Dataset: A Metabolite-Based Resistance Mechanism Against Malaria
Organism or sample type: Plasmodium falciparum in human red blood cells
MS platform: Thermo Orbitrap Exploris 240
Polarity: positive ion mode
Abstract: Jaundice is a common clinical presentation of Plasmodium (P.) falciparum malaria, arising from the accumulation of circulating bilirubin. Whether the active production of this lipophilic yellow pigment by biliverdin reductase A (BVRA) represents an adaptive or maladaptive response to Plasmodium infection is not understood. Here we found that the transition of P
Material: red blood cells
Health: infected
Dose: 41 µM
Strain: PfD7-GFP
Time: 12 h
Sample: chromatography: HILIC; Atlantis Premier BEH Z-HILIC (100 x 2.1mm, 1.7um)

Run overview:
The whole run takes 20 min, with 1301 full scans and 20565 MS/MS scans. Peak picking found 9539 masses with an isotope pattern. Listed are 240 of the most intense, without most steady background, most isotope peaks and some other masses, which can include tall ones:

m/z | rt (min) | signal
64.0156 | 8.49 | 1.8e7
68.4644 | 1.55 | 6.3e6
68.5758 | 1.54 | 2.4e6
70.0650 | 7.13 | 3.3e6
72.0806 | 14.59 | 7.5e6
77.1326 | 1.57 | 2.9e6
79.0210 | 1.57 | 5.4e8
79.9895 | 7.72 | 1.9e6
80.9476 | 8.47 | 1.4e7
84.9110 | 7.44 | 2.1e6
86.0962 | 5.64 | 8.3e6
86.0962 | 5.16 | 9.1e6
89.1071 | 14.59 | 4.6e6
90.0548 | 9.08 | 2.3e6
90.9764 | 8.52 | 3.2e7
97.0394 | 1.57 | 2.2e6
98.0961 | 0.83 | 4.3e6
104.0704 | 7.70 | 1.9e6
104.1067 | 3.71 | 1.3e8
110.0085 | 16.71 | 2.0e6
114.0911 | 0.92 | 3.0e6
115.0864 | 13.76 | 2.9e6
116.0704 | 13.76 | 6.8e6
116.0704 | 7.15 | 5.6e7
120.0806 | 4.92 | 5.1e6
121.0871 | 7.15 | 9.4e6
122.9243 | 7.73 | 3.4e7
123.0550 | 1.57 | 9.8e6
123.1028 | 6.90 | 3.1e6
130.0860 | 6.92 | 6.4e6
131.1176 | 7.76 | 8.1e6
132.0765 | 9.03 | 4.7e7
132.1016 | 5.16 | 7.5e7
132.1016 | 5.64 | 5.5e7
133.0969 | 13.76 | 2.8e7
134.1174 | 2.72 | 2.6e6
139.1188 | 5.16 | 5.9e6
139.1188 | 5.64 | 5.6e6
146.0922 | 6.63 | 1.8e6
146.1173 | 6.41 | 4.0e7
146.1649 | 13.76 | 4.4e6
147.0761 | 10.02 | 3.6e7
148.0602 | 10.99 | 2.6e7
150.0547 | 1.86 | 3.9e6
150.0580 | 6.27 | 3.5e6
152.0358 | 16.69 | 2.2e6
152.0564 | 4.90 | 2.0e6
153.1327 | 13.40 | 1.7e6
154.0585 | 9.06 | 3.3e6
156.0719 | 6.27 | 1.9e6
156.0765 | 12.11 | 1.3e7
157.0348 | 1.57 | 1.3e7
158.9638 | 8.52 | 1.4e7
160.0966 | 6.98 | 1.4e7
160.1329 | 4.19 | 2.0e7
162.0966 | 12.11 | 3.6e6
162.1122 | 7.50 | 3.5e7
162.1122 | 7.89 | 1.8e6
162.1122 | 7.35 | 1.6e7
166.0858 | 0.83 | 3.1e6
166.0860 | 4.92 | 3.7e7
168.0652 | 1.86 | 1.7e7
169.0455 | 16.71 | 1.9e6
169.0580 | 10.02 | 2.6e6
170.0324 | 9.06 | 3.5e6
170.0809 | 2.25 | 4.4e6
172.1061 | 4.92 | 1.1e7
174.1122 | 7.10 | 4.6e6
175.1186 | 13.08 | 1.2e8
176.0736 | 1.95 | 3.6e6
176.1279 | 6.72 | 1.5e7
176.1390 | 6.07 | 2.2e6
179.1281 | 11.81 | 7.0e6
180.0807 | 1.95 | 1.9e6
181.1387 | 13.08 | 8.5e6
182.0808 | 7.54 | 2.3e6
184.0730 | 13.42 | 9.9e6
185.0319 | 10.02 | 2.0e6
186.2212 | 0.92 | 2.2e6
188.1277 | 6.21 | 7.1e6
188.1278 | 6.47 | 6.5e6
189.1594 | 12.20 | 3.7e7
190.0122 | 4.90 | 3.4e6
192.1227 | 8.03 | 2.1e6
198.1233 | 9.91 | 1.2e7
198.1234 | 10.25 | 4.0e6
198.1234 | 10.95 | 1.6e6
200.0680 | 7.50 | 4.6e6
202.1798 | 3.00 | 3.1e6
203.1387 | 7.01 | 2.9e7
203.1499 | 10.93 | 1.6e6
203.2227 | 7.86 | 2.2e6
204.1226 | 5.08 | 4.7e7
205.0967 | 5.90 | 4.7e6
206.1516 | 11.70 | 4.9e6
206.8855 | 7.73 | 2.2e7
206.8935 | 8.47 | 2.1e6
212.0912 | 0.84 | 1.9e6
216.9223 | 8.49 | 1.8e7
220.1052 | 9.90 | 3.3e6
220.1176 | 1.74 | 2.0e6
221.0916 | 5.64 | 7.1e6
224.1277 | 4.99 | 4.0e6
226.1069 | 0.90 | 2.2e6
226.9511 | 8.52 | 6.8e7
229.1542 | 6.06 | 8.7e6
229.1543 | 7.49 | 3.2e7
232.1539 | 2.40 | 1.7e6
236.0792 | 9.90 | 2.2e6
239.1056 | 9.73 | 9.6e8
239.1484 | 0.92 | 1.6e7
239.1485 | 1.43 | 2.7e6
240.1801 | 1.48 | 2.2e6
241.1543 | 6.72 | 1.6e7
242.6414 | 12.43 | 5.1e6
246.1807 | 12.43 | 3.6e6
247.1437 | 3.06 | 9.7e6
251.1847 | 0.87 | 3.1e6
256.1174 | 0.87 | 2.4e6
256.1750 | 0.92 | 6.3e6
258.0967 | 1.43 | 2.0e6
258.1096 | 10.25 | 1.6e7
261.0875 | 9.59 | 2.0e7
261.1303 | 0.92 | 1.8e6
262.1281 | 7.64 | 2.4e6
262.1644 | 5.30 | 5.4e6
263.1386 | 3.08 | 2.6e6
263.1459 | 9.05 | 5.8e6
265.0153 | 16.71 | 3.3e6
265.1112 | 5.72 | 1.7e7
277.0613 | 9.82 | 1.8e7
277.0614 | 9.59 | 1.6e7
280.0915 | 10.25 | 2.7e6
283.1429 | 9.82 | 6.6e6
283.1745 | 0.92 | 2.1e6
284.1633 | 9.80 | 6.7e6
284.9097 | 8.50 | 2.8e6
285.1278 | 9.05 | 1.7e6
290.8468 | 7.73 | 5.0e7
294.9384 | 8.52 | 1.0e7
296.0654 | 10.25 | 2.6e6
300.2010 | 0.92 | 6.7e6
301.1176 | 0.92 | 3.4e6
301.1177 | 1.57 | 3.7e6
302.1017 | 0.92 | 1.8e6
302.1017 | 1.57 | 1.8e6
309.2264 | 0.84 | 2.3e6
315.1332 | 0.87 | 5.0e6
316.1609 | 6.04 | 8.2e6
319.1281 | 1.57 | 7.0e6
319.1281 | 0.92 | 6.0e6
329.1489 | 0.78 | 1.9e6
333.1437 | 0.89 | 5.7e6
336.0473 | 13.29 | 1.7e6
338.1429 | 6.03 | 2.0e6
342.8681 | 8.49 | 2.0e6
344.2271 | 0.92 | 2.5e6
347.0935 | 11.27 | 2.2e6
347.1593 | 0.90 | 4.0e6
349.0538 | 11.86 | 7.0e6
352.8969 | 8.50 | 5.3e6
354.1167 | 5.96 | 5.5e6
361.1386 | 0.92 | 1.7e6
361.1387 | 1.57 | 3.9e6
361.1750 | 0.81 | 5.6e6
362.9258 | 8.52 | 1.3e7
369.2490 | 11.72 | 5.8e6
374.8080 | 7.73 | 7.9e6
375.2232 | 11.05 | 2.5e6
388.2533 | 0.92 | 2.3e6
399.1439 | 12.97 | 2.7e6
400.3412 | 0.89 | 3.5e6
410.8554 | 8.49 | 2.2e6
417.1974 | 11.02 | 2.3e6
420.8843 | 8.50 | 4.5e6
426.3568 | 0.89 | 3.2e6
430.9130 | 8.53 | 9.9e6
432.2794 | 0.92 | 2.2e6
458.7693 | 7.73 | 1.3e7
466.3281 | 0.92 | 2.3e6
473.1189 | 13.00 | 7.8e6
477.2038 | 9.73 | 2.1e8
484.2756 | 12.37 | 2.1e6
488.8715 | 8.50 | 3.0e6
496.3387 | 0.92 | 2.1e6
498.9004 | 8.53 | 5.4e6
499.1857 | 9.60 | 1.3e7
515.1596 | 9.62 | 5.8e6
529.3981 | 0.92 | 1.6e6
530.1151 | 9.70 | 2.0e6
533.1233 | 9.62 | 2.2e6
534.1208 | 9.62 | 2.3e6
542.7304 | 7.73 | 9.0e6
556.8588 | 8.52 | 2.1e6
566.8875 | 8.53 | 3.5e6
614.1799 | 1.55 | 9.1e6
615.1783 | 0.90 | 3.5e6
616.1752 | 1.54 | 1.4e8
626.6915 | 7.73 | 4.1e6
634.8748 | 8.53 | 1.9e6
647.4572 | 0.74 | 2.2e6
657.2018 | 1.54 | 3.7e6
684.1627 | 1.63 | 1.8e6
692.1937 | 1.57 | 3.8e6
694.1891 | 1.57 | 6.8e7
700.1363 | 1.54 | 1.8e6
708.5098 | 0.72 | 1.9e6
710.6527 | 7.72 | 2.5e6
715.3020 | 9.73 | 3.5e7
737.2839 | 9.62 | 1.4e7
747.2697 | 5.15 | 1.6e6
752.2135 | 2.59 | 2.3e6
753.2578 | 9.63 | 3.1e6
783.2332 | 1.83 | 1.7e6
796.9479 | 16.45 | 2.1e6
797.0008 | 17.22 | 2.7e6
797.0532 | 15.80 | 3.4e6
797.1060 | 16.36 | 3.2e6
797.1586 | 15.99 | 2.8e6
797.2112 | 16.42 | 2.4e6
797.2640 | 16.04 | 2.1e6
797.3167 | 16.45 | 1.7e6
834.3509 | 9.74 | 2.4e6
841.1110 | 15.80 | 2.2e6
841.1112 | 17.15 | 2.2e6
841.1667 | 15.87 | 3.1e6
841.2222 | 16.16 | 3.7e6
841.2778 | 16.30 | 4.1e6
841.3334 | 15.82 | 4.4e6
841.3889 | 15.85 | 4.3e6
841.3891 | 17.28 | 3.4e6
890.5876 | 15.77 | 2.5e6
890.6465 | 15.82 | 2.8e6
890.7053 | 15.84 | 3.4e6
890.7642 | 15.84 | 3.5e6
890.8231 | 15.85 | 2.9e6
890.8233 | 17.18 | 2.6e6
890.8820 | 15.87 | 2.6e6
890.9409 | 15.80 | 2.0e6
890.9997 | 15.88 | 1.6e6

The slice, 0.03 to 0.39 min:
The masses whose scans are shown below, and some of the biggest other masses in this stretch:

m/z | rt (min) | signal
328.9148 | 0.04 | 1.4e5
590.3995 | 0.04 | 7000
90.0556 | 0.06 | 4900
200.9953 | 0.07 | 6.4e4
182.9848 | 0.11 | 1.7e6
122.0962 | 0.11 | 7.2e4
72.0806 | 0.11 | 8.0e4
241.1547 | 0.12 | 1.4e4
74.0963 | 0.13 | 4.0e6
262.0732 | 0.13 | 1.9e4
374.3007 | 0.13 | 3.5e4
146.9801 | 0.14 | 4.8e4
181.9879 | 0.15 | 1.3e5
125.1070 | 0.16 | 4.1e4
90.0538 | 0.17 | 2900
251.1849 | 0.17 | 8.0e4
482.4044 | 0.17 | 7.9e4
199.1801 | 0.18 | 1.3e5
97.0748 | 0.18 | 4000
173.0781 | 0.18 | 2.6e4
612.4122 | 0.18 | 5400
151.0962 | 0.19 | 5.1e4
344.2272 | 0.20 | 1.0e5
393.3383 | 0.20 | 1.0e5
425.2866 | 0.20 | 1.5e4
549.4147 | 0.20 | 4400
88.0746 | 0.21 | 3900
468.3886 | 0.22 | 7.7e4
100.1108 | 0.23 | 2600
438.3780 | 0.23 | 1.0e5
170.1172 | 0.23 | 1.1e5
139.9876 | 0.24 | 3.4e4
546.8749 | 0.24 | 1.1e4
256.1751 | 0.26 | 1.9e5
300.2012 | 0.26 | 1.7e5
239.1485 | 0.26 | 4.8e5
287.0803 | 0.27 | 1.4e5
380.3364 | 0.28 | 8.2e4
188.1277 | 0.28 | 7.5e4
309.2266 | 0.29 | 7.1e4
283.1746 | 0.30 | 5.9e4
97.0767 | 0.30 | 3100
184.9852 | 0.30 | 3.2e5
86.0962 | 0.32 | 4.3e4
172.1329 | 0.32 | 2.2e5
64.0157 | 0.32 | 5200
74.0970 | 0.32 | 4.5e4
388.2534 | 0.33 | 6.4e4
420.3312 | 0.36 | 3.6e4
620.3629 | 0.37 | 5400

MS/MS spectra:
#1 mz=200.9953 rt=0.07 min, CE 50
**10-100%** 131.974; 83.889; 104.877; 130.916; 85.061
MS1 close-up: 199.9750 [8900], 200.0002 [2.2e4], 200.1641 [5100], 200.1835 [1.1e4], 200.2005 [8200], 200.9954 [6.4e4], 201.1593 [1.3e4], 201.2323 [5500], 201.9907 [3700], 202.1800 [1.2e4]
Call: Likely inorganic or metal-containing ion.

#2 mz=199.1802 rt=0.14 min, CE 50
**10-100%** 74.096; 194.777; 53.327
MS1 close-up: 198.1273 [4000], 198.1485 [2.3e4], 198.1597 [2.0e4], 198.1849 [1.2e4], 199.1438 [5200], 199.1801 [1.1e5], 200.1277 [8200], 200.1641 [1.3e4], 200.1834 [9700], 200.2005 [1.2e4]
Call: C11H23N2O+; most likely C11H22N2O as [M+H]+. No structure assigned. This scan alone may not settle the call.
Peak assignments:
m/z 74.096 C4H12N+
Possible structures for C11H22N2O [M+H]+ (probability):
3-cyclohexyl-1,1-diethylurea, CCN(CC)C(=O)NC1CCCCC1, p=35%
other, p=65%

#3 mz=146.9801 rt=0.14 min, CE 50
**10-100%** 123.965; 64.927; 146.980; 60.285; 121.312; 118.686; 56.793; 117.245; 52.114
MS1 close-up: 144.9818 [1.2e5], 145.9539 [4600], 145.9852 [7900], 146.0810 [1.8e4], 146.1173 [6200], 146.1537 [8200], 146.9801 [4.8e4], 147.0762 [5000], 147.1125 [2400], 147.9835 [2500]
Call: Likely inorganic or metal-containing ion.

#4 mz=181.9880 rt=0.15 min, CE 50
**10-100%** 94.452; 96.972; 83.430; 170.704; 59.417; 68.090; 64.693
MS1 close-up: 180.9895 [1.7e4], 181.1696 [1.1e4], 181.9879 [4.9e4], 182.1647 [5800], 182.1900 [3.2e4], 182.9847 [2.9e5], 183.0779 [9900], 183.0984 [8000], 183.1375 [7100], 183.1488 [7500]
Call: Likely inorganic or metal-containing ion. This scan alone may not settle the call. The spectrum may be mixed.

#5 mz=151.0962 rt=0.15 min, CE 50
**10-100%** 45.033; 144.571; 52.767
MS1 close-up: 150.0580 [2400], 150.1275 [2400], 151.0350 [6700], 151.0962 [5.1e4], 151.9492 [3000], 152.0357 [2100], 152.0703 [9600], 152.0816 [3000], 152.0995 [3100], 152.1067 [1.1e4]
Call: [M+H]+ of C6H14O4, probably Triethylene glycol, OCCOCCOCCO. Likely class: Organooxygen compounds. This scan alone may not settle the call.
Peak assignments:
m/z 45.033 C2H5O+
Possible structures for C6H14O4 [M+H]+ (probability):
Triethylene glycol, OCCOCCOCCO, p=72%
other, p=28%

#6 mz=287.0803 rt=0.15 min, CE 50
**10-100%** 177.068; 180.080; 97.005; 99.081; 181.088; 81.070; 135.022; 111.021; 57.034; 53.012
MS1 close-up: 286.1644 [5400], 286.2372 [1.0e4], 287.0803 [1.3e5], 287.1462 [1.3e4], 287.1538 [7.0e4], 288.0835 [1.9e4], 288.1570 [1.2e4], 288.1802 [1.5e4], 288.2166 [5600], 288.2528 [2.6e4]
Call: Tentative composition C9H21O6P2+.
Peak assignments:
m/z 177.068 C7H14O3P+
m/z 111.021 C2H8O3P+
m/z 99.081 C6H11O+
m/z 97.005 CH6O3P+
m/z 81.070 C6H9+
m/z 57.034 C3H5O+
Possible structures for C9H20O6P2 [M+H]+ (probability):
CCC1(COP(C)(=O)OC)COP(C)(=O)OC1, p=37%
other, p=63%

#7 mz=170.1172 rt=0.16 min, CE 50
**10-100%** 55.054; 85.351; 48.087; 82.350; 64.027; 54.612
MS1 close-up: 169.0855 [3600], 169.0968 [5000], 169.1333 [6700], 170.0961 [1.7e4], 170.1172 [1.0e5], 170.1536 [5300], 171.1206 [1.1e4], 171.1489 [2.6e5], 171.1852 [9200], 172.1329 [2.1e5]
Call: Ion formula C9H16NO2+; adduct and structure open. Much of the strong signal is not assigned to this ion.

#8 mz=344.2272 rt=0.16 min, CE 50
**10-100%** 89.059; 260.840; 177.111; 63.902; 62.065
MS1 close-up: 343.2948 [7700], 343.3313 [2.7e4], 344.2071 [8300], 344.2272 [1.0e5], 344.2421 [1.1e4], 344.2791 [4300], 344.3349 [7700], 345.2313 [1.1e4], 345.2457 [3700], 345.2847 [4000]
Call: [M+NH4]+ of C14H30O8; best candidate, uncertain: heptaethylene glycol, OCCOCCOCCOCCOCCOCCOCCO. Much of the strong signal is not assigned to this ion.

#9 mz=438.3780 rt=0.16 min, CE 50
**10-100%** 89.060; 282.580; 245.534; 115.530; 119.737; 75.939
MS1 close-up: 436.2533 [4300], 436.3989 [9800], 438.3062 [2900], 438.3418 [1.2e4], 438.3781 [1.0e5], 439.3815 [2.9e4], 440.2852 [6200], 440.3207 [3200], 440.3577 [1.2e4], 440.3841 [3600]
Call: Tentative composition C23H52NO6+. This scan alone may not settle the call. Much of the strong signal is not assigned to this ion.

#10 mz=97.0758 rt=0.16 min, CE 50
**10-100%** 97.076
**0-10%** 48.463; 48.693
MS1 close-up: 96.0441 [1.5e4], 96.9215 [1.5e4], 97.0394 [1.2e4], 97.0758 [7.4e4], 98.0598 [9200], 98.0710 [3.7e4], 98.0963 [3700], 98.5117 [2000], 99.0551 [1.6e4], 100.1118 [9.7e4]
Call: Tentative composition C5H9N2+. This scan alone may not settle the call.

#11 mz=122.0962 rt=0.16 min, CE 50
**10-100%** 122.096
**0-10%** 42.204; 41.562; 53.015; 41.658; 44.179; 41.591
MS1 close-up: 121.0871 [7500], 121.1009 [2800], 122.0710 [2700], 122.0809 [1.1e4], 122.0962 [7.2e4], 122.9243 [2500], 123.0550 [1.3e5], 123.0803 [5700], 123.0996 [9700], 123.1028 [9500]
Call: Tentative composition C8H12N+. Another ion of the same compound would help confirm this.

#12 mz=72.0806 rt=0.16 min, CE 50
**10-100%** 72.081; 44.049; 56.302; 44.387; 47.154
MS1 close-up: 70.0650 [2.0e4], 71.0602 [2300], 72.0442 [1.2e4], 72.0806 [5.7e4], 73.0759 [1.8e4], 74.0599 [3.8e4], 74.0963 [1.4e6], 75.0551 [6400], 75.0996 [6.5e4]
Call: Ion formula C4H10N+; adduct and structure open. This scan alone may not settle the call.

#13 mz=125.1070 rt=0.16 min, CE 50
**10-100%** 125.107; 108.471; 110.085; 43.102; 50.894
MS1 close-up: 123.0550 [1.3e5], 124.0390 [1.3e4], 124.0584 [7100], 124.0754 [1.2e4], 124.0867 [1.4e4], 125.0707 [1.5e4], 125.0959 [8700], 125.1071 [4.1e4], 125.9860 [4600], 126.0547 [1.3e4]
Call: Ion formula C7H13N2+; adduct and structure open. This scan alone may not settle the call.

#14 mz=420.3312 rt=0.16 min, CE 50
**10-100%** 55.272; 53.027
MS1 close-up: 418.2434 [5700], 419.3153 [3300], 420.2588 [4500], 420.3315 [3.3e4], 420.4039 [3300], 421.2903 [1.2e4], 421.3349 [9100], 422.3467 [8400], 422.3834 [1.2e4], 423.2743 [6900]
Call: Tentative composition C22H46NO6+. This scan alone may not settle the call. Much of the strong signal is not assigned to this ion.

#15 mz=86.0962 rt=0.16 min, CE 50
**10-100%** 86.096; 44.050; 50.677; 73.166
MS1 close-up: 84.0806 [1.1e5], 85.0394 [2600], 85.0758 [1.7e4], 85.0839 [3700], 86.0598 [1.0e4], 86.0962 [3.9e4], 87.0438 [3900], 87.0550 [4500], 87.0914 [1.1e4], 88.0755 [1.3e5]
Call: Ion formula C5H12N+; adduct and structure open. Possibly formed in the source.

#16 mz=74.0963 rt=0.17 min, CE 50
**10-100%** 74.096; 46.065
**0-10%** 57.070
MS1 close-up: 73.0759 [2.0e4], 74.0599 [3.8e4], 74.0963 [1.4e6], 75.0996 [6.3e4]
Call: Ion formula C4H12N+; adduct and structure open. Likely class: Organonitrogen compounds. Possibly formed in the source.
Peak assignments:
m/z 74.096 precursor
m/z 57.070 C4H9+ loss of NH3
m/z 46.065 C2H8N+ loss of C2H4

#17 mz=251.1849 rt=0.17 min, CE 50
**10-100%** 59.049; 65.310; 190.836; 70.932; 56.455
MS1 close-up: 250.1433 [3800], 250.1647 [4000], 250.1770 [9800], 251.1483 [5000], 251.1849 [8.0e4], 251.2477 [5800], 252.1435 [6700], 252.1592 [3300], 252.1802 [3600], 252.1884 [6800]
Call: Tentative composition C12H27O5+. Much of the strong signal is not assigned to this ion.

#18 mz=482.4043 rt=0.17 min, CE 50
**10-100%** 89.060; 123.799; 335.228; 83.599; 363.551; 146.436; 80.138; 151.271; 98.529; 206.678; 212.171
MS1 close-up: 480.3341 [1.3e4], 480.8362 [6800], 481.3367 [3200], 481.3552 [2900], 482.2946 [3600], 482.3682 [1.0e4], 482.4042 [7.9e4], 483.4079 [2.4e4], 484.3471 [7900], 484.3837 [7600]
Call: Ion formula C25H56NO7+; adduct and structure open. This scan alone may not settle the call. Much of the strong signal is not assigned to this ion.

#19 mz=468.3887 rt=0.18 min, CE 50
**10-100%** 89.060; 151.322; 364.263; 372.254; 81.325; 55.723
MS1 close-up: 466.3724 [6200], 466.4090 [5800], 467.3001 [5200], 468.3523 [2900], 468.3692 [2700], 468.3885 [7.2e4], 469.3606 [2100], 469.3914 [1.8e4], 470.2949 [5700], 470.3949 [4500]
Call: Tentative composition C24H54NO7+. This scan alone may not settle the call. Much of the strong signal is not assigned to this ion.

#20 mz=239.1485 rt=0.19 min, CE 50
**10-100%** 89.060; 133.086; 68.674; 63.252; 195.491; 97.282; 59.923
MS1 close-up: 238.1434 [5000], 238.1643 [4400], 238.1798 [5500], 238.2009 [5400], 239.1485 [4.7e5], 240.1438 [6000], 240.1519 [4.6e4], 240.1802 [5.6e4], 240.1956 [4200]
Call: [M+H]+ of C10H22O6; best candidate, uncertain: pentaethylene glycol, OCCOCCOCCOCCOCCO.
Peak assignments:
m/z 133.086 C6H13O3+
m/z 89.060 C4H9O2+
Possible structures for C10H22O6 [M+H]+ (probability):
pentaethylene glycol, OCCOCCOCCOCCOCCO, p=59%
other, p=41%

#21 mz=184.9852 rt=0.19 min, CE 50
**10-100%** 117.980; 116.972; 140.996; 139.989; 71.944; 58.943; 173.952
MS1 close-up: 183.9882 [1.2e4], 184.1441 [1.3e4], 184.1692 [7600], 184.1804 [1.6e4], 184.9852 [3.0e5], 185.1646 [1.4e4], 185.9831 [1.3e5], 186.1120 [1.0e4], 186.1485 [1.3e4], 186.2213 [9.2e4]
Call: Likely inorganic or metal-containing ion.

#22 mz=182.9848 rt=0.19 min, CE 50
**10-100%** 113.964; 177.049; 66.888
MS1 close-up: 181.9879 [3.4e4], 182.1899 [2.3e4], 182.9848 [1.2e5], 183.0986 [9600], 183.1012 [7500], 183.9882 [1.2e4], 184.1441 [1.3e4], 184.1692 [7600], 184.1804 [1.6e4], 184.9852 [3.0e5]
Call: Likely inorganic or metal-containing ion. This scan alone may not settle the call.

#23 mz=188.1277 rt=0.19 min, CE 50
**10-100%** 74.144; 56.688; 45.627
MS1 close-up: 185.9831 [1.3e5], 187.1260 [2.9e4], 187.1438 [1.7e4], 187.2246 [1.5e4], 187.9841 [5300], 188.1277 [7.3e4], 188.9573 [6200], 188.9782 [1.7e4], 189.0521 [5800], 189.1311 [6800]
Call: Tentative composition C9H18NO3+. This scan alone may not settle the call. Much of the strong signal is not assigned to this ion.

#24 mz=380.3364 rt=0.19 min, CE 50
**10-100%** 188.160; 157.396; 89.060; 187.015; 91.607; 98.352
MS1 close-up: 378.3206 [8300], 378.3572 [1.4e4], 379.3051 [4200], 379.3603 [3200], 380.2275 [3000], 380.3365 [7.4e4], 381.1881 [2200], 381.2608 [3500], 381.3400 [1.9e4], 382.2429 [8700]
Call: Tentative composition C20H46NO5+. This scan alone may not settle the call. Much of the strong signal is not assigned to this ion.

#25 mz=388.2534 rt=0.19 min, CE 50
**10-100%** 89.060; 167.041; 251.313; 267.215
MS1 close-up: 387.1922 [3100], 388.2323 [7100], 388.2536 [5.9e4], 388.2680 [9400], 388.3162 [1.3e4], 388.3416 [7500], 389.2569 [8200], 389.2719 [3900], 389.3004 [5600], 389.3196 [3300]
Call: [M+NH4]+ of C16H34O9, probably Octaethylene glycol, OCCOCCOCCOCCOCCOCCOCCOCCO.

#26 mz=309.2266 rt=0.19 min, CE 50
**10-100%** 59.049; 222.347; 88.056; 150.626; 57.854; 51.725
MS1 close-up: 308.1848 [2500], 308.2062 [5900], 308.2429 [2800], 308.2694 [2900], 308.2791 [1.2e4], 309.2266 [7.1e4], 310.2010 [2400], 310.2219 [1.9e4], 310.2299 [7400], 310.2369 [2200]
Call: Ion formula C15H33O6+; adduct and structure open. This scan alone may not settle the call. Much of the strong signal is not assigned to this ion.

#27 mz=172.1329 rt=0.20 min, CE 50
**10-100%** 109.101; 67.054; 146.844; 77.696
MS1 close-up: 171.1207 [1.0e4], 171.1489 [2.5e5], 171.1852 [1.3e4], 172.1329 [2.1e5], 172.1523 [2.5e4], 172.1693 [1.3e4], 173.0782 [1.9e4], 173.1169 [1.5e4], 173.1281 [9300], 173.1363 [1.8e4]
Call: Ion formula C9H18NO2+; adduct and structure open.
Peak assignments:
m/z 109.101 C8H13+ loss of CH5NO2
m/z 67.054 C5H7+

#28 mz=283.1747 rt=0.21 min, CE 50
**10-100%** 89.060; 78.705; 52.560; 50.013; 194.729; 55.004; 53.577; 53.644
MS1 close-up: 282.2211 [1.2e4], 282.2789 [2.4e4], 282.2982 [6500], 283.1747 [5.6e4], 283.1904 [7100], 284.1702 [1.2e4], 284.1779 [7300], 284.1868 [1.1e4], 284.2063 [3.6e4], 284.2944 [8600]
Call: Ion formula C12H27O7+; adduct and structure open. Much of the strong signal is not assigned to this ion.

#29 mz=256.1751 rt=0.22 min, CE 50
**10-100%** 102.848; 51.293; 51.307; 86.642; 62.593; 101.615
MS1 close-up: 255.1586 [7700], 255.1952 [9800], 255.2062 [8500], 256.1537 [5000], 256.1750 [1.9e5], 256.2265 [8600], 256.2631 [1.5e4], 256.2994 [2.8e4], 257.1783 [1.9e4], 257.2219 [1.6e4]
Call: Tentative composition C10H26NO6+. Another ion of the same compound would help confirm this. Much of the strong signal is not assigned to this ion.

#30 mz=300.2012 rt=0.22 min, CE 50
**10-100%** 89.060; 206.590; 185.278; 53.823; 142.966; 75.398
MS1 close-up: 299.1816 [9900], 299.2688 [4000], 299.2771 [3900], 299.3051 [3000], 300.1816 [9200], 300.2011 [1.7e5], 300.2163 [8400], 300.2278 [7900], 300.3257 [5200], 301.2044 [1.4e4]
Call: Ion formula C12H30NO7+; adduct and structure open. This scan alone may not settle the call. Much of the strong signal is not assigned to this ion.

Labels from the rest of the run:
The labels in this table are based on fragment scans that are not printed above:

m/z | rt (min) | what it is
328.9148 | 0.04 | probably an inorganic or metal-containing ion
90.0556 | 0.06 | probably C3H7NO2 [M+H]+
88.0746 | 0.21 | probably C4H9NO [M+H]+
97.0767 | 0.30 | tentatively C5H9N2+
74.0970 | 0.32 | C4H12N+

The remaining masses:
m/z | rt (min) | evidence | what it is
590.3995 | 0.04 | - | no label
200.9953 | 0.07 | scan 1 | probably an inorganic or metal-containing ion
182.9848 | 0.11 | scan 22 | probably an inorganic or metal-containing ion
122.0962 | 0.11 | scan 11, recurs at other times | tentatively C8H12N+ (perhaps background, or a peak's tail)
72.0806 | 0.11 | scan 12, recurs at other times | probably C4H10N+ (perhaps background, or a peak's tail)
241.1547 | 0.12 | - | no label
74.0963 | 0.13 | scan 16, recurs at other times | C4H12N+ (perhaps background, or a peak's tail)
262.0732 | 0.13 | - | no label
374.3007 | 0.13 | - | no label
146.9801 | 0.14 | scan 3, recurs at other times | probably an inorganic or metal-containing ion (perhaps background, or a peak's tail)
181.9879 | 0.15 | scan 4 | probably an inorganic or metal-containing ion
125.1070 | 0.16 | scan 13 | probably C7H13N2+
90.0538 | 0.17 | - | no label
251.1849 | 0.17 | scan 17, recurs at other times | tentatively C12H27O5+ (the spectrum may be mixed) (perhaps background, or a peak's tail)
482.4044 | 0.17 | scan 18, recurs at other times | probably C25H56NO7+ (the spectrum may be mixed) (perhaps background, or a peak's tail)
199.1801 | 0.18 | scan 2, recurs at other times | probably C11H22N2O [M+H]+ (perhaps background, or a peak's tail)
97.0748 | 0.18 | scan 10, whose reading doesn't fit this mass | no label
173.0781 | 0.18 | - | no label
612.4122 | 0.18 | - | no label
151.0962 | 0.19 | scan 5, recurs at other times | likely Triethylene glycol, C6H14O4 [M+H]+, usually a lab contaminant (perhaps background, or a peak's tail)
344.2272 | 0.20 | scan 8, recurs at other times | tentatively heptaethylene glycol, C14H30O8 [M+NH4]+ (the spectrum may be mixed), usually a lab contaminant (perhaps background, or a peak's tail)
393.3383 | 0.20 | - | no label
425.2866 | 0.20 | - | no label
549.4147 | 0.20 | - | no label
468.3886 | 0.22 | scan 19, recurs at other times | tentatively C24H54NO7+ (the spectrum may be mixed) (perhaps background, or a peak's tail)
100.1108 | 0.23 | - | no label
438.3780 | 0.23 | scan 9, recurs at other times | tentatively C23H52NO6+ (the spectrum may be mixed) (perhaps background, or a peak's tail)
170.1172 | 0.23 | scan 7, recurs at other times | probably C9H16NO2+ (the spectrum may be mixed) (perhaps background, or a peak's tail)
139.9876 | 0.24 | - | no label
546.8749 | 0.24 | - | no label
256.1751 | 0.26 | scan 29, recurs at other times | tentatively C10H26NO6+ (the spectrum may be mixed) (perhaps background, or a peak's tail)
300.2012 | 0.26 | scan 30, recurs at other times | probably C12H30NO7+ (the spectrum may be mixed) (perhaps background, or a peak's tail)
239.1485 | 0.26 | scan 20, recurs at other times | tentatively pentaethylene glycol, C10H22O6 [M+H]+, usually a lab contaminant (perhaps background, or a peak's tail)
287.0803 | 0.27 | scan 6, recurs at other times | tentatively C9H21O6P2+ (perhaps background, or a peak's tail)
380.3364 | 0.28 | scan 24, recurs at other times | tentatively C20H46NO5+ (the spectrum may be mixed) (perhaps background, or a peak's tail)
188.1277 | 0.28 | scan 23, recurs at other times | tentatively C9H18NO3+ (the spectrum may be mixed) (perhaps background, or a peak's tail)
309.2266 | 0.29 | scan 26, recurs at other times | probably C15H33O6+ (the spectrum may be mixed) (perhaps background, or a peak's tail)
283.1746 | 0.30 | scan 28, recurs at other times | probably C12H27O7+ (the spectrum may be mixed) (perhaps background, or a peak's tail)
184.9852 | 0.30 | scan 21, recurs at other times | probably an inorganic or metal-containing ion (perhaps background, or a peak's tail)
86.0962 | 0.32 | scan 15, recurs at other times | probably C5H12N+ (perhaps background, or a peak's tail)
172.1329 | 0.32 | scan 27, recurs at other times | C9H18NO2+ (perhaps background, or a peak's tail)
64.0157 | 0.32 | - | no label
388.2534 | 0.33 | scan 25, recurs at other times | likely Octaethylene glycol, C16H34O9 [M+NH4]+, usually a lab contaminant (perhaps background, or a peak's tail)
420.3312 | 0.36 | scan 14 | tentatively C22H46NO6+ (the spectrum may be mixed)
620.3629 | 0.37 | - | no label